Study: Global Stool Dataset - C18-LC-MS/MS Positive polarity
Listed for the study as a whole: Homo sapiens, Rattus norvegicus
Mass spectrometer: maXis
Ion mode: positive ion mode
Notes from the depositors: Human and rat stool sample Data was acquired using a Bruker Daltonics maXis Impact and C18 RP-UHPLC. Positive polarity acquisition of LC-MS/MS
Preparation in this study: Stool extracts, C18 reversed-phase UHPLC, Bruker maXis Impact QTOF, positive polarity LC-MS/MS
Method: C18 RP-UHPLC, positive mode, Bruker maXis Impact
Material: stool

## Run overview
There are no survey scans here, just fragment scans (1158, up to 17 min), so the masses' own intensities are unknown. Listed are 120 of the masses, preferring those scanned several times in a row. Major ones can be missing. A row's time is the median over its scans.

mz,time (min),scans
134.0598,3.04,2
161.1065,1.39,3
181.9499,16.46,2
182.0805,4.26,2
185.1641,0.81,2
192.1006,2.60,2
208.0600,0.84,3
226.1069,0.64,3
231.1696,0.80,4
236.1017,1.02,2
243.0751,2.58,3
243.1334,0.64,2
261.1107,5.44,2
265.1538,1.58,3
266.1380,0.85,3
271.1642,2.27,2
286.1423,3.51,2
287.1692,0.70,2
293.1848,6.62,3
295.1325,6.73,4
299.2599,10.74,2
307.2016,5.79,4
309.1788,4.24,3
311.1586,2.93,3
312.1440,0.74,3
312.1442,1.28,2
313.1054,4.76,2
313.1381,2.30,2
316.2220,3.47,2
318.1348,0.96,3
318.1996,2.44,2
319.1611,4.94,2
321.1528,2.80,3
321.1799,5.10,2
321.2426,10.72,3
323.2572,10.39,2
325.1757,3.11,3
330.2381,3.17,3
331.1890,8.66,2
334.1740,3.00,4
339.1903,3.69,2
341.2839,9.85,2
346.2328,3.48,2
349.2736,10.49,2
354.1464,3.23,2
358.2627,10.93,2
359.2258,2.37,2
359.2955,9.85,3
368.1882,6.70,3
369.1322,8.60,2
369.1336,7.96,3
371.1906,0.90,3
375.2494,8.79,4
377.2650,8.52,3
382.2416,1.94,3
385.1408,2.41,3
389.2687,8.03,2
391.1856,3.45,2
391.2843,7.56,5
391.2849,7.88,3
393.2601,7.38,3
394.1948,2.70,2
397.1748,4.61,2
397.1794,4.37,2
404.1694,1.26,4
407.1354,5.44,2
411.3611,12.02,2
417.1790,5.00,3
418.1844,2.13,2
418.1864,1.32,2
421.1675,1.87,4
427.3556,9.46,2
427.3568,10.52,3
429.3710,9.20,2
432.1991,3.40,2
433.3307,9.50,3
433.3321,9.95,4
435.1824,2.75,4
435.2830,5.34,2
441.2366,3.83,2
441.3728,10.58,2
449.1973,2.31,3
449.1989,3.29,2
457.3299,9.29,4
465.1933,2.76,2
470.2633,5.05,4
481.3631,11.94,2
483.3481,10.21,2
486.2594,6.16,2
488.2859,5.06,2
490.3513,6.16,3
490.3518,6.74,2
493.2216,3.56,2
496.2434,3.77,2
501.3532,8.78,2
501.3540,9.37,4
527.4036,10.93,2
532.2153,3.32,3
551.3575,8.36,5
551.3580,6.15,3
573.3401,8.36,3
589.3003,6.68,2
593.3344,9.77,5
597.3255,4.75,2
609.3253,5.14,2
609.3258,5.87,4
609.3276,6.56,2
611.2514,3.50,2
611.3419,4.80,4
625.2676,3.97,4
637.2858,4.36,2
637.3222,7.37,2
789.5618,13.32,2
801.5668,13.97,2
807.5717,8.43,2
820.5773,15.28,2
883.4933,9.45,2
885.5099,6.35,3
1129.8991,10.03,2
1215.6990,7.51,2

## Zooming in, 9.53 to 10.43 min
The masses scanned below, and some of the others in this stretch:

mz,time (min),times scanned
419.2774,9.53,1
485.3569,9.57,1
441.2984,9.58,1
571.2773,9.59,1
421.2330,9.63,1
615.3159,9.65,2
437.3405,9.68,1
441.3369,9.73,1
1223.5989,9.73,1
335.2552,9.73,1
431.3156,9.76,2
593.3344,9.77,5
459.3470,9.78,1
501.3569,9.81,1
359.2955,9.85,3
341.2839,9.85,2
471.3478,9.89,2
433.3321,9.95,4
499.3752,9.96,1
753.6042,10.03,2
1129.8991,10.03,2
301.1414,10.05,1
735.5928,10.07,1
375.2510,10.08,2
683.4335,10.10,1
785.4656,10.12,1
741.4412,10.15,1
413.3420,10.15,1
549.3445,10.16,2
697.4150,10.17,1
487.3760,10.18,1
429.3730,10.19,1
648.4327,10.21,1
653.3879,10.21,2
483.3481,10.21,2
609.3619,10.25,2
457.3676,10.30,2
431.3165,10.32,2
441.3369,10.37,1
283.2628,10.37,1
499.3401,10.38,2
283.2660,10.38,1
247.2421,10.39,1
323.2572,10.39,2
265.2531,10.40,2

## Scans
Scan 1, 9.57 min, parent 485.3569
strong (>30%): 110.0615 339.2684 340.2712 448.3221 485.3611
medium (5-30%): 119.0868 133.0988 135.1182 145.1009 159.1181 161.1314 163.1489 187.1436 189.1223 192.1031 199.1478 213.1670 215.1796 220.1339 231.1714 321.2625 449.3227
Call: Small ions: 161.1314 C12H17+, 145.1009 C11H13+. Formula: undetermined. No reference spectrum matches.

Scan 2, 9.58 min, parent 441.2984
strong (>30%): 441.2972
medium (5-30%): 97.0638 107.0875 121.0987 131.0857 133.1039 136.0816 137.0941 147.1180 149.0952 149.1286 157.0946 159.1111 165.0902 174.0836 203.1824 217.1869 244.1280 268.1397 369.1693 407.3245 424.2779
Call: Best ion formula, uncertain: C28H41O4+.

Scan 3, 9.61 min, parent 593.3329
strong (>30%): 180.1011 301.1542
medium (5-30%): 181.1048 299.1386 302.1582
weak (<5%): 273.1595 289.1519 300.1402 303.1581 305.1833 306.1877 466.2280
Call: Ion formula C33H45N4O6+; adduct and structure open. (p = 1.00). Class: Tetrapyrroles and derivatives.
Fragment ions: 180.1011 C10H14NO2+; 299.1386 C17H19N2O3+; 301.1542 C17H21N2O3+

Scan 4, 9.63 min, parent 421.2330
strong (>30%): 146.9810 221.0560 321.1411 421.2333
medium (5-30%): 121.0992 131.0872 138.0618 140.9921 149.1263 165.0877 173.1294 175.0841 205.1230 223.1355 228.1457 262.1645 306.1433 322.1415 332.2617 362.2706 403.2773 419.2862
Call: Tentatively Tri(butoxyethyl)phosphate, CCCCOCCOP(=O)(OCCOCCCC)OCCOCCCC (C18H39O7P, [M+Na]+).

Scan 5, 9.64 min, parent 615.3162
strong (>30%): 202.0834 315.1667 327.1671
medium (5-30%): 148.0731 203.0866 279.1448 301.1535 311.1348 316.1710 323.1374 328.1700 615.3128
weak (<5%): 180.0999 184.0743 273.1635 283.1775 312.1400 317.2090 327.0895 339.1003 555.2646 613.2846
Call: C33H44N4NaO6+; most likely C33H44N4O6 as [M+Na]+. No structure assigned. (p = 0.95). Class: Tetrapyrroles and derivatives.
Fragment ions: 148.0731 C7H11NNaO+; 202.0834 C10H13NNaO2+; 615.3128 precursor
Structure candidates for C33H44N4O6 [M+Na]+, most likely first: C=CC1=C(C)C(Cc2[nH]c(CC3=C(CCC(=O)O)C(C)C(=CC4NC(=O)C(C)C4CC)N3)c(CCC(=O)O)c2C)NC1=O (0.14); other (0.86)

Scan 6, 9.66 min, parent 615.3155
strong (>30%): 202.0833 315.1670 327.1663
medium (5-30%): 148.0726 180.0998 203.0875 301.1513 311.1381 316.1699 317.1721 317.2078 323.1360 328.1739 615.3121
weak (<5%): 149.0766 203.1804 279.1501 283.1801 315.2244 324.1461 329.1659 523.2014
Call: C33H44N4NaO6+; most likely C33H44N4O6 as [M+Na]+. No structure assigned. (p = 0.93). Class: Tetrapyrroles and derivatives.
Fragment ions: 148.0726 C7H11NNaO+; 202.0833 C10H13NNaO2+; 615.3121 precursor
Structure candidates for C33H44N4O6 [M+Na]+, most likely first: C=CC1=C(C)C(Cc2[nH]c(CC3=C(CCC(=O)O)C(C)C(=CC4NC(=O)C(C)C4CC)N3)c(CCC(=O)O)c2C)NC1=O (0.14); other (0.86)

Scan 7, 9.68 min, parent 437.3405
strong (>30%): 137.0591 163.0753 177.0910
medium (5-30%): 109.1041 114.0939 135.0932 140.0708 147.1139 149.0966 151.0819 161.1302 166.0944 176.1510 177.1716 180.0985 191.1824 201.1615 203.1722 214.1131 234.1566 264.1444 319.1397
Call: Best ion formula, uncertain: C30H45O2+. Much of the strong signal is not assigned to this ion.

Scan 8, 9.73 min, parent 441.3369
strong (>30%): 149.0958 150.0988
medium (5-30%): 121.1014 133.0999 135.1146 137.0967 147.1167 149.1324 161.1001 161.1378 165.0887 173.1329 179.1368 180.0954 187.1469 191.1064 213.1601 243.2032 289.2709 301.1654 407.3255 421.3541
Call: Best ion formula, uncertain: C29H45O3+. (p = 0.55).
Fragment ions: 121.1014 C9H13+; 133.0999 C10H13+; 137.0967 C9H13O+; 147.1167 C11H15+; 149.0958 C10H13O+; 149.1324 C11H17+; 173.1329 C13H17+; 187.1469 C14H19+; 191.1064 C12H15O2+; 289.2709 C17H37O3+

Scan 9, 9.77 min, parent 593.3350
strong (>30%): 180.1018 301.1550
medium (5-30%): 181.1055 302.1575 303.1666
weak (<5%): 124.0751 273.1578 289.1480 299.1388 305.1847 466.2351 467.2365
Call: C33H45N4O6+; most likely C33H44N4O6 as [M+H]+. No structure assigned. (p = 0.99). Class: Tetrapyrroles and derivatives.
Fragment ions: 180.1018 C10H14NO2+
Structure candidates for C33H44N4O6 [M+H]+, most likely first: Urobilinogen, CCC1=C(C)C(Cc2[nH]c(Cc3[nH]c(CC4NC(=O)C(C)=C4CC)c(C)c3CCC(=O)O)c(CCC(=O)O)c2C)NC1=O (0.45); other (0.55)

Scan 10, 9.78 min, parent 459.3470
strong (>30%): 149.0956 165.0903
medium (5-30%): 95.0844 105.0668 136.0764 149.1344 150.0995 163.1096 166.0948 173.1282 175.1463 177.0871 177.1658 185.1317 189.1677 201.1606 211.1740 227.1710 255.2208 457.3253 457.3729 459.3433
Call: Best ion formula, uncertain: C29H47O4+. (p = 0.82).
Fragment ions: 95.0844 C7H11+; 149.0956 C10H13O+; 165.0903 C10H13O2+; 175.1463 C13H19+; 185.1317 C14H17+; 459.3433 precursor

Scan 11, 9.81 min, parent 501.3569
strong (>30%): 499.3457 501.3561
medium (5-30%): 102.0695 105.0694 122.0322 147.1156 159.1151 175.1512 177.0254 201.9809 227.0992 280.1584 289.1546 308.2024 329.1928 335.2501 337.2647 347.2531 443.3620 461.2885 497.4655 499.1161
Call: Small ions: 105.0694 C8H9+. Formula: undetermined. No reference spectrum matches.

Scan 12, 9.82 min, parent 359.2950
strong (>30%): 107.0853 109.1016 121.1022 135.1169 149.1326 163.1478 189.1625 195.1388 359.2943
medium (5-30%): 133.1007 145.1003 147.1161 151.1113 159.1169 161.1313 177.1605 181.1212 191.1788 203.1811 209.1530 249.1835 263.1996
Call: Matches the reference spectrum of Lithocholic acid. Formula C24H40O3, ion [M+H-H2O]+, structure CC(CCC(=O)O)C1CCC2C3CCC4CC(O)CCC4(C)C3CCC12C. No standard was run, so an isomer is possible. (Steroids and steroid derivatives).
Fragment ions: 107.0853 C8H11+; 109.1016 C8H13+; 133.1007 C10H13+; 135.1169 C10H15+; 145.1003 C11H13+; 147.1161 C11H15+; 149.1326 C11H17+; 151.1113 C10H15O+; 159.1169 C12H15+; 161.1313 C12H17+; 163.1478 C12H19+; 181.1212 C11H17O2+; 189.1625 C14H21+; 195.1388 C12H19O2+; 209.1530 C13H21O2+; 249.1835 C16H25O2+; 263.1996 C17H27O2+; 359.2943 precursor

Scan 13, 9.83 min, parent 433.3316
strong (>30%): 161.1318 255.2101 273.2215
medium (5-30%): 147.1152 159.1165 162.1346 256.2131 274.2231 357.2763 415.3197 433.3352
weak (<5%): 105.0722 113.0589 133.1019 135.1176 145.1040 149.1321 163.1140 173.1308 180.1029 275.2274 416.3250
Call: Ion formula C27H45O4+; adduct and structure open. (p = 1.00).
Fragment ions: 147.1152 C11H15+; 159.1165 C12H15+; 161.1318 C12H17+; 173.1308 C13H17+; 255.2101 C19H27+; 273.2215 C19H29O+; 357.2763 C24H37O2+; 415.3197 C27H43O3+

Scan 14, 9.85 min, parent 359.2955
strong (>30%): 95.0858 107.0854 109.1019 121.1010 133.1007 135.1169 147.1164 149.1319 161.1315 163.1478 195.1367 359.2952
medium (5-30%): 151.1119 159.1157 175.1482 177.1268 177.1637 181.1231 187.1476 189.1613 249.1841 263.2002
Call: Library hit: Lithocholic acid; C24H40O3; [M+H-H2O]+; CC(CCC(=O)O)C1CCC2C3CCC4CC(O)CCC4(C)C3CCC12C.
Fragment ions: 95.0858 C7H11+; 107.0854 C8H11+; 109.1019 C8H13+; 121.1010 C9H13+; 133.1007 C10H13+; 135.1169 C10H15+; 147.1164 C11H15+; 149.1319 C11H17+; 151.1119 C10H15O+; 159.1157 C12H15+; 161.1315 C12H17+; 163.1478 C12H19+; 175.1482 C13H19+; 177.1268 C12H17O+; 177.1637 C13H21+; 187.1476 C14H19+; 195.1367 C12H19O2+; 249.1841 C16H25O2+; 263.2002 C17H27O2+; 359.2952 precursor

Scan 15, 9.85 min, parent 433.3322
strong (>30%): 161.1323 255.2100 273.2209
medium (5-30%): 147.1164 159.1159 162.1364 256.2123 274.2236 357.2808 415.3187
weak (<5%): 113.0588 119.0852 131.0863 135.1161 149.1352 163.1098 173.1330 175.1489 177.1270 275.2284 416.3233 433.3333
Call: Ion formula C27H45O4+; adduct and structure open. (p = 1.00).
Fragment ions: 131.0863 C10H11+; 147.1164 C11H15+; 159.1159 C12H15+; 161.1323 C12H17+; 163.1098 C11H15O+; 255.2100 C19H27+; 273.2209 C19H29O+; 415.3187 C27H43O3+; 433.3333 precursor

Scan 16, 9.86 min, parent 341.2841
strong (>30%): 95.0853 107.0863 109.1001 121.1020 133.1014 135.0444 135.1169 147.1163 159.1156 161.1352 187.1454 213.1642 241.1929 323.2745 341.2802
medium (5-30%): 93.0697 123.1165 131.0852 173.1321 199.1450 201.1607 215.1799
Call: Appears at about the same time as scan 12, and the two masses fit one molecule, C24H40O3, as [M+H-H2O]+ there and [M+H-2H2O]+ here. The ion is then C24H37O+.
Fragment ions: 93.0697 C7H9+; 95.0853 C7H11+; 107.0863 C8H11+; 109.1001 C8H13+; 121.1020 C9H13+; 123.1165 C9H15+; 131.0852 C10H11+; 133.1014 C10H13+; 135.1169 C10H15+; 147.1163 C11H15+; 159.1156 C12H15+; 173.1321 C13H17+; 213.1642 C16H21+; 215.1799 C16H23+; 241.1929 C18H25+; 323.2745 C24H35+; 341.2802 precursor

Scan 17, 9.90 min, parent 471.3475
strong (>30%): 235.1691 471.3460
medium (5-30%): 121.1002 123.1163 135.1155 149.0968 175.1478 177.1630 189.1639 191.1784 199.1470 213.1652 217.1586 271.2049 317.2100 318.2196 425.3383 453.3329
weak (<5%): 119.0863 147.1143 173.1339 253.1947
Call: Putatively enoxolone (C30H46O4, [M+H]+): C1C2C3=CC(=O)C4C5(C)CCC(O)C(C)(C)C5CCC4(C)C3(C)CCC2(C)CCC1(C)C(=O)O The isomer CC1(C(=O)O)CCC2(C)CCC3(C)C(=C2C1)CC(=O)C1C2(C)CCC(O)C(C)(C)C2CCC13C fits about as well. (Lipids and lipid-like molecules > Prenol lipids).
Fragment ions: 119.0863 C9H11+; 121.1002 C9H13+; 123.1163 C9H15+; 135.1155 C10H15+; 175.1478 C13H19+; 177.1630 C13H21+; 189.1639 C14H21+; 191.1784 C14H23+; 199.1470 C15H19+; 217.1586 C15H21O+; 235.1691 C15H23O2+; 253.1947 C19H25+; 271.2049 C19H27O+; 317.2100 C20H29O3+; 425.3383 C29H45O2+; 453.3329 C30H45O3+; 471.3460 precursor

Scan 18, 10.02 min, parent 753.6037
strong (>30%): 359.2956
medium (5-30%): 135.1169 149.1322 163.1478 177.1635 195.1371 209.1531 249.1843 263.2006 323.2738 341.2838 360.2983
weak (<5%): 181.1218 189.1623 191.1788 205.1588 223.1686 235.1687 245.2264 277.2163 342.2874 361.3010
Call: Ion formula C48H81O6+; adduct and structure open. (p = 1.00). Class: Steroids and steroid derivatives.
Fragment ions: 135.1169 C10H15+; 149.1322 C11H17+; 163.1478 C12H19+; 177.1635 C13H21+; 181.1218 C11H17O2+; 191.1788 C14H23+; 195.1371 C12H19O2+; 209.1531 C13H21O2+; 223.1686 C14H23O2+; 235.1687 C15H23O2+; 245.2264 C18H29+; 249.1843 C16H25O2+; 263.2006 C17H27O2+; 323.2738 C24H35+; 341.2838 C24H37O+; 359.2956 C24H39O2+

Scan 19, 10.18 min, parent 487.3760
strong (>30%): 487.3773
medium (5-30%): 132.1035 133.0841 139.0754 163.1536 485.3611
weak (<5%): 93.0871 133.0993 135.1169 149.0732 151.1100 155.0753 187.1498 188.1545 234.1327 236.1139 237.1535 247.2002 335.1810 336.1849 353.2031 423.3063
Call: Small ions: 163.1536 C6H19N4O+, 135.1169 C10H15+. Formula: undetermined. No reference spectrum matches.

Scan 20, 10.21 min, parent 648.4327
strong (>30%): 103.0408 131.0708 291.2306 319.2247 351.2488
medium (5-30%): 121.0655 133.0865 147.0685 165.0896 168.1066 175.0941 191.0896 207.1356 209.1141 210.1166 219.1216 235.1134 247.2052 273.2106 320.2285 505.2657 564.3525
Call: Best ion formula, uncertain: C33H62NO11+. This scan alone may not settle the call. (p = 0.83).
Fragment ions: 121.0655 C8H9O+; 131.0708 C6H11O3+; 133.0865 C6H13O3+; 165.0896 C10H13O2+; 191.0896 C8H15O5+; 207.1356 C13H19O2+; 219.1216 C10H19O5+; 247.2052 C17H27O+; 291.2306 C19H31O2+; 319.2247 C20H31O3+; 351.2488 C21H35O4+; 505.2657 C24H41O11+; 564.3525 C31H50NO8+

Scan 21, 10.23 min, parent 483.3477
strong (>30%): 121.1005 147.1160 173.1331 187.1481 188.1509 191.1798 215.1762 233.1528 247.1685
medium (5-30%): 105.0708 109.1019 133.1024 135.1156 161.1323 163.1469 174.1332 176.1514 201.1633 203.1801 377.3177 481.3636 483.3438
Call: Ion formula C31H47O4+; adduct and structure open. (p = 1.00). Class: Prenol lipids.
Fragment ions: 109.1019 C8H13+; 121.1005 C9H13+; 135.1156 C10H15+; 147.1160 C11H15+; 161.1323 C12H17+; 163.1469 C12H19+; 173.1331 C13H17+; 187.1481 C14H19+; 191.1798 C14H23+; 201.1633 C15H21+; 203.1801 C15H23+; 233.1528 C15H21O2+; 247.1685 C16H23O2+; 377.3177 C28H41+; 483.3438 precursor

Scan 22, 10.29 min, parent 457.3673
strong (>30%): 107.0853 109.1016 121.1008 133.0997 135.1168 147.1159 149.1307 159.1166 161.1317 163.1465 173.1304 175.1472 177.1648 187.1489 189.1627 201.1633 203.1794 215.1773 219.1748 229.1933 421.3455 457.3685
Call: Level 3: related to the [M+H]+ ion of Soyaspongenol C, CC1(C)C=CC2(C)CCC3(C)C(=CCC4C5(C)CCC(O)C(C)(CO)C5CCC43C)C2C1, with +O (+15.9949 Da). Likely C30H48O3, observed as [M+H]+. Suggests an extra oxygen (hydroxylated or oxidized form). Treat the relationship as a lead only.
Fragment ions: 107.0853 C8H11+; 109.1016 C8H13+; 121.1008 C9H13+; 133.0997 C10H13+; 135.1168 C10H15+; 147.1159 C11H15+; 149.1307 C11H17+; 159.1166 C12H15+; 161.1317 C12H17+; 163.1465 C12H19+; 173.1304 C13H17+; 175.1472 C13H19+; 187.1489 C14H19+; 189.1627 C14H21+; 201.1633 C15H21+; 203.1794 C15H23+; 215.1773 C16H23+; 219.1748 C15H23O+; 229.1933 C17H25+; 457.3685 precursor

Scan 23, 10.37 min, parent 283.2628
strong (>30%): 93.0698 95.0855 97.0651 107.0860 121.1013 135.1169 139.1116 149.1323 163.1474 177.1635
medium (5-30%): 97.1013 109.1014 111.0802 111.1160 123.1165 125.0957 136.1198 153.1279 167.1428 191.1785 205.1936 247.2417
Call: Ion formula C18H35O2+; adduct and structure open. (p = 1.00).
Fragment ions: 93.0698 C7H9+; 95.0855 C7H11+; 97.0651 C6H9O+; 97.1013 C7H13+; 107.0860 C8H11+; 109.1014 C8H13+; 111.0802 C7H11O+; 111.1160 C8H15+; 121.1013 C9H13+; 123.1165 C9H15+; 125.0957 C8H13O+; 135.1169 C10H15+; 139.1116 C9H15O+; 149.1323 C11H17+; 153.1279 C10H17O+; 167.1428 C11H19O+; 205.1936 C15H25+; 247.2417 C18H31+

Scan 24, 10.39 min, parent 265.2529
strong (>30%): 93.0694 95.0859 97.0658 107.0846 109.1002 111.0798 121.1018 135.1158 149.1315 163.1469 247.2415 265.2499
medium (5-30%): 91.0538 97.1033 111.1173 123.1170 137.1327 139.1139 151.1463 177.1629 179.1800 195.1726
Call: Ion formula C18H33O+; adduct and structure open. (p = 1.00). Class: Fatty Acyls.
Fragment ions: 91.0538 C7H7+; 93.0694 C7H9+; 95.0859 C7H11+; 107.0846 C8H11+; 109.1002 C8H13+; 111.0798 C7H11O+; 111.1173 C8H15+; 121.1018 C9H13+; 123.1170 C9H15+; 135.1158 C10H15+; 137.1327 C10H17+; 149.1315 C11H17+; 151.1463 C11H19+; 163.1469 C12H19+; 177.1629 C13H21+; 179.1800 C13H23+; 195.1726 C13H23O+; 247.2415 C18H31+; 265.2499 precursor

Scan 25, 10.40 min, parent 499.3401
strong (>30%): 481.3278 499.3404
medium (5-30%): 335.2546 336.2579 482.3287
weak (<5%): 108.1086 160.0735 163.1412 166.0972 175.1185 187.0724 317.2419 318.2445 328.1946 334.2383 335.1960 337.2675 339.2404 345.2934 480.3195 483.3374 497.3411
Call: C29H48NaO5+; most likely C29H48O5 as [M+Na]+. No structure assigned. (p = 0.94).
Fragment ions: 187.0724 C10H12NaO2+; 317.2419 C19H34NaO2+; 337.2675 C19H38NaO3+; 481.3278 C29H46NaO4+; 499.3404 precursor
Structure candidates for C29H48O5 [M+Na]+, most likely first: CC1=C(C)C(=O)C(CCC(C)(O)CCCC(C)CCCC(C)CCCC(C)C(=O)O)=C(C)C1=O (0.20); Cc1c(C)c2c(c(C)c1O)CCC(C)(CCCC(C)CCCC(C)(O)CCCC(C)C(=O)O)O2 (in silico) (0.14); other (0.66)

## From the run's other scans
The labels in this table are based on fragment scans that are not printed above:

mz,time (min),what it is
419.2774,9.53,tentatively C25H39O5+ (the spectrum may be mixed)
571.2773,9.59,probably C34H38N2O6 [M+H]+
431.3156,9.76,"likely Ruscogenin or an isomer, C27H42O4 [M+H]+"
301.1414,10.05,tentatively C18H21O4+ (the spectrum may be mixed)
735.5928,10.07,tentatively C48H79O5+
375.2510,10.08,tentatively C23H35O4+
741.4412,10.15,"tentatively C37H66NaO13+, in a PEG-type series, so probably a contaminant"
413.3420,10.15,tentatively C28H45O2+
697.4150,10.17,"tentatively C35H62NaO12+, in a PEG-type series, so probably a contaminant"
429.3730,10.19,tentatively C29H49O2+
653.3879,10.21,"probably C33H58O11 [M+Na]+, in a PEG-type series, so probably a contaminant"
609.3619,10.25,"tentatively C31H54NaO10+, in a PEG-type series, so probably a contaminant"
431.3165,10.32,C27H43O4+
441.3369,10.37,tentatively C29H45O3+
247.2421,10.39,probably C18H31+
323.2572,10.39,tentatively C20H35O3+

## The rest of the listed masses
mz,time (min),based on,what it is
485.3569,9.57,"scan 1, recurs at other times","no label (perhaps background, or a peak's tail)"
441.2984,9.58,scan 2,tentatively C28H41O4+
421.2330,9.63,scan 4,"tentatively Tri(butoxyethyl)phosphate, C18H39O7P [M+Na]+, usually a lab contaminant"
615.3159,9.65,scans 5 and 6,probably C33H44N4O6 [M+Na]+
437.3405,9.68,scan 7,tentatively C30H45O2+ (the spectrum may be mixed)
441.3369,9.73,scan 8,tentatively C29H45O3+
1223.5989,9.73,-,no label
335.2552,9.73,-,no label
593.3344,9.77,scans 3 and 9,probably C33H44N4O6 [M+H]+
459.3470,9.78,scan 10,tentatively C29H47O4+
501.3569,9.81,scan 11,no label
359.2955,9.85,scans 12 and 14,"putatively Lithocholic acid, C24H40O3 [M+H-H2O]+"
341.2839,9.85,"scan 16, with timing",probably [M+H-2H2O]+ of the molecule that gives 359.2955 (putatively Lithocholic acid)
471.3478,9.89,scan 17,"putatively enoxolone or an isomer, C30H46O4 [M+H]+"
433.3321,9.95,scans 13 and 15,C27H45O4+
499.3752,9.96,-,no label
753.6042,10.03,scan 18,C48H81O6+
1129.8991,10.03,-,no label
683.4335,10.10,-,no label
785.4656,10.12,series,"probably an ethoxylated polymer, one of a series with steps of C2H4O"
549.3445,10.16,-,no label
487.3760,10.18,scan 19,no label
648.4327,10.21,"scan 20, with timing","probably [M+NH4]+ of the molecule that gives 653.3879 (C33H58O11), in a PEG-type series, so probably a contaminant"
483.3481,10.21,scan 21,C31H47O4+
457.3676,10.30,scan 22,probably C30H48O3 [M+H]+
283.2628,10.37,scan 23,C18H35O2+
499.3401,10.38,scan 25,probably C29H48O5 [M+Na]+
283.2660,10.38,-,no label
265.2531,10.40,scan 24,C18H33O+

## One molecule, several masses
- At 9.85 min, 2 masses probably come from one molecule, putatively Lithocholic acid (C24H40O3): 359.2955 [M+H-H2O]+ and 341.2839 [M+H-2H2O]+.
- At 10.21 min, 2 masses probably come from one molecule, C33H58O11, in a PEG-type series, so probably a contaminant: 653.3879 [M+Na]+ and 648.4327 [M+NH4]+.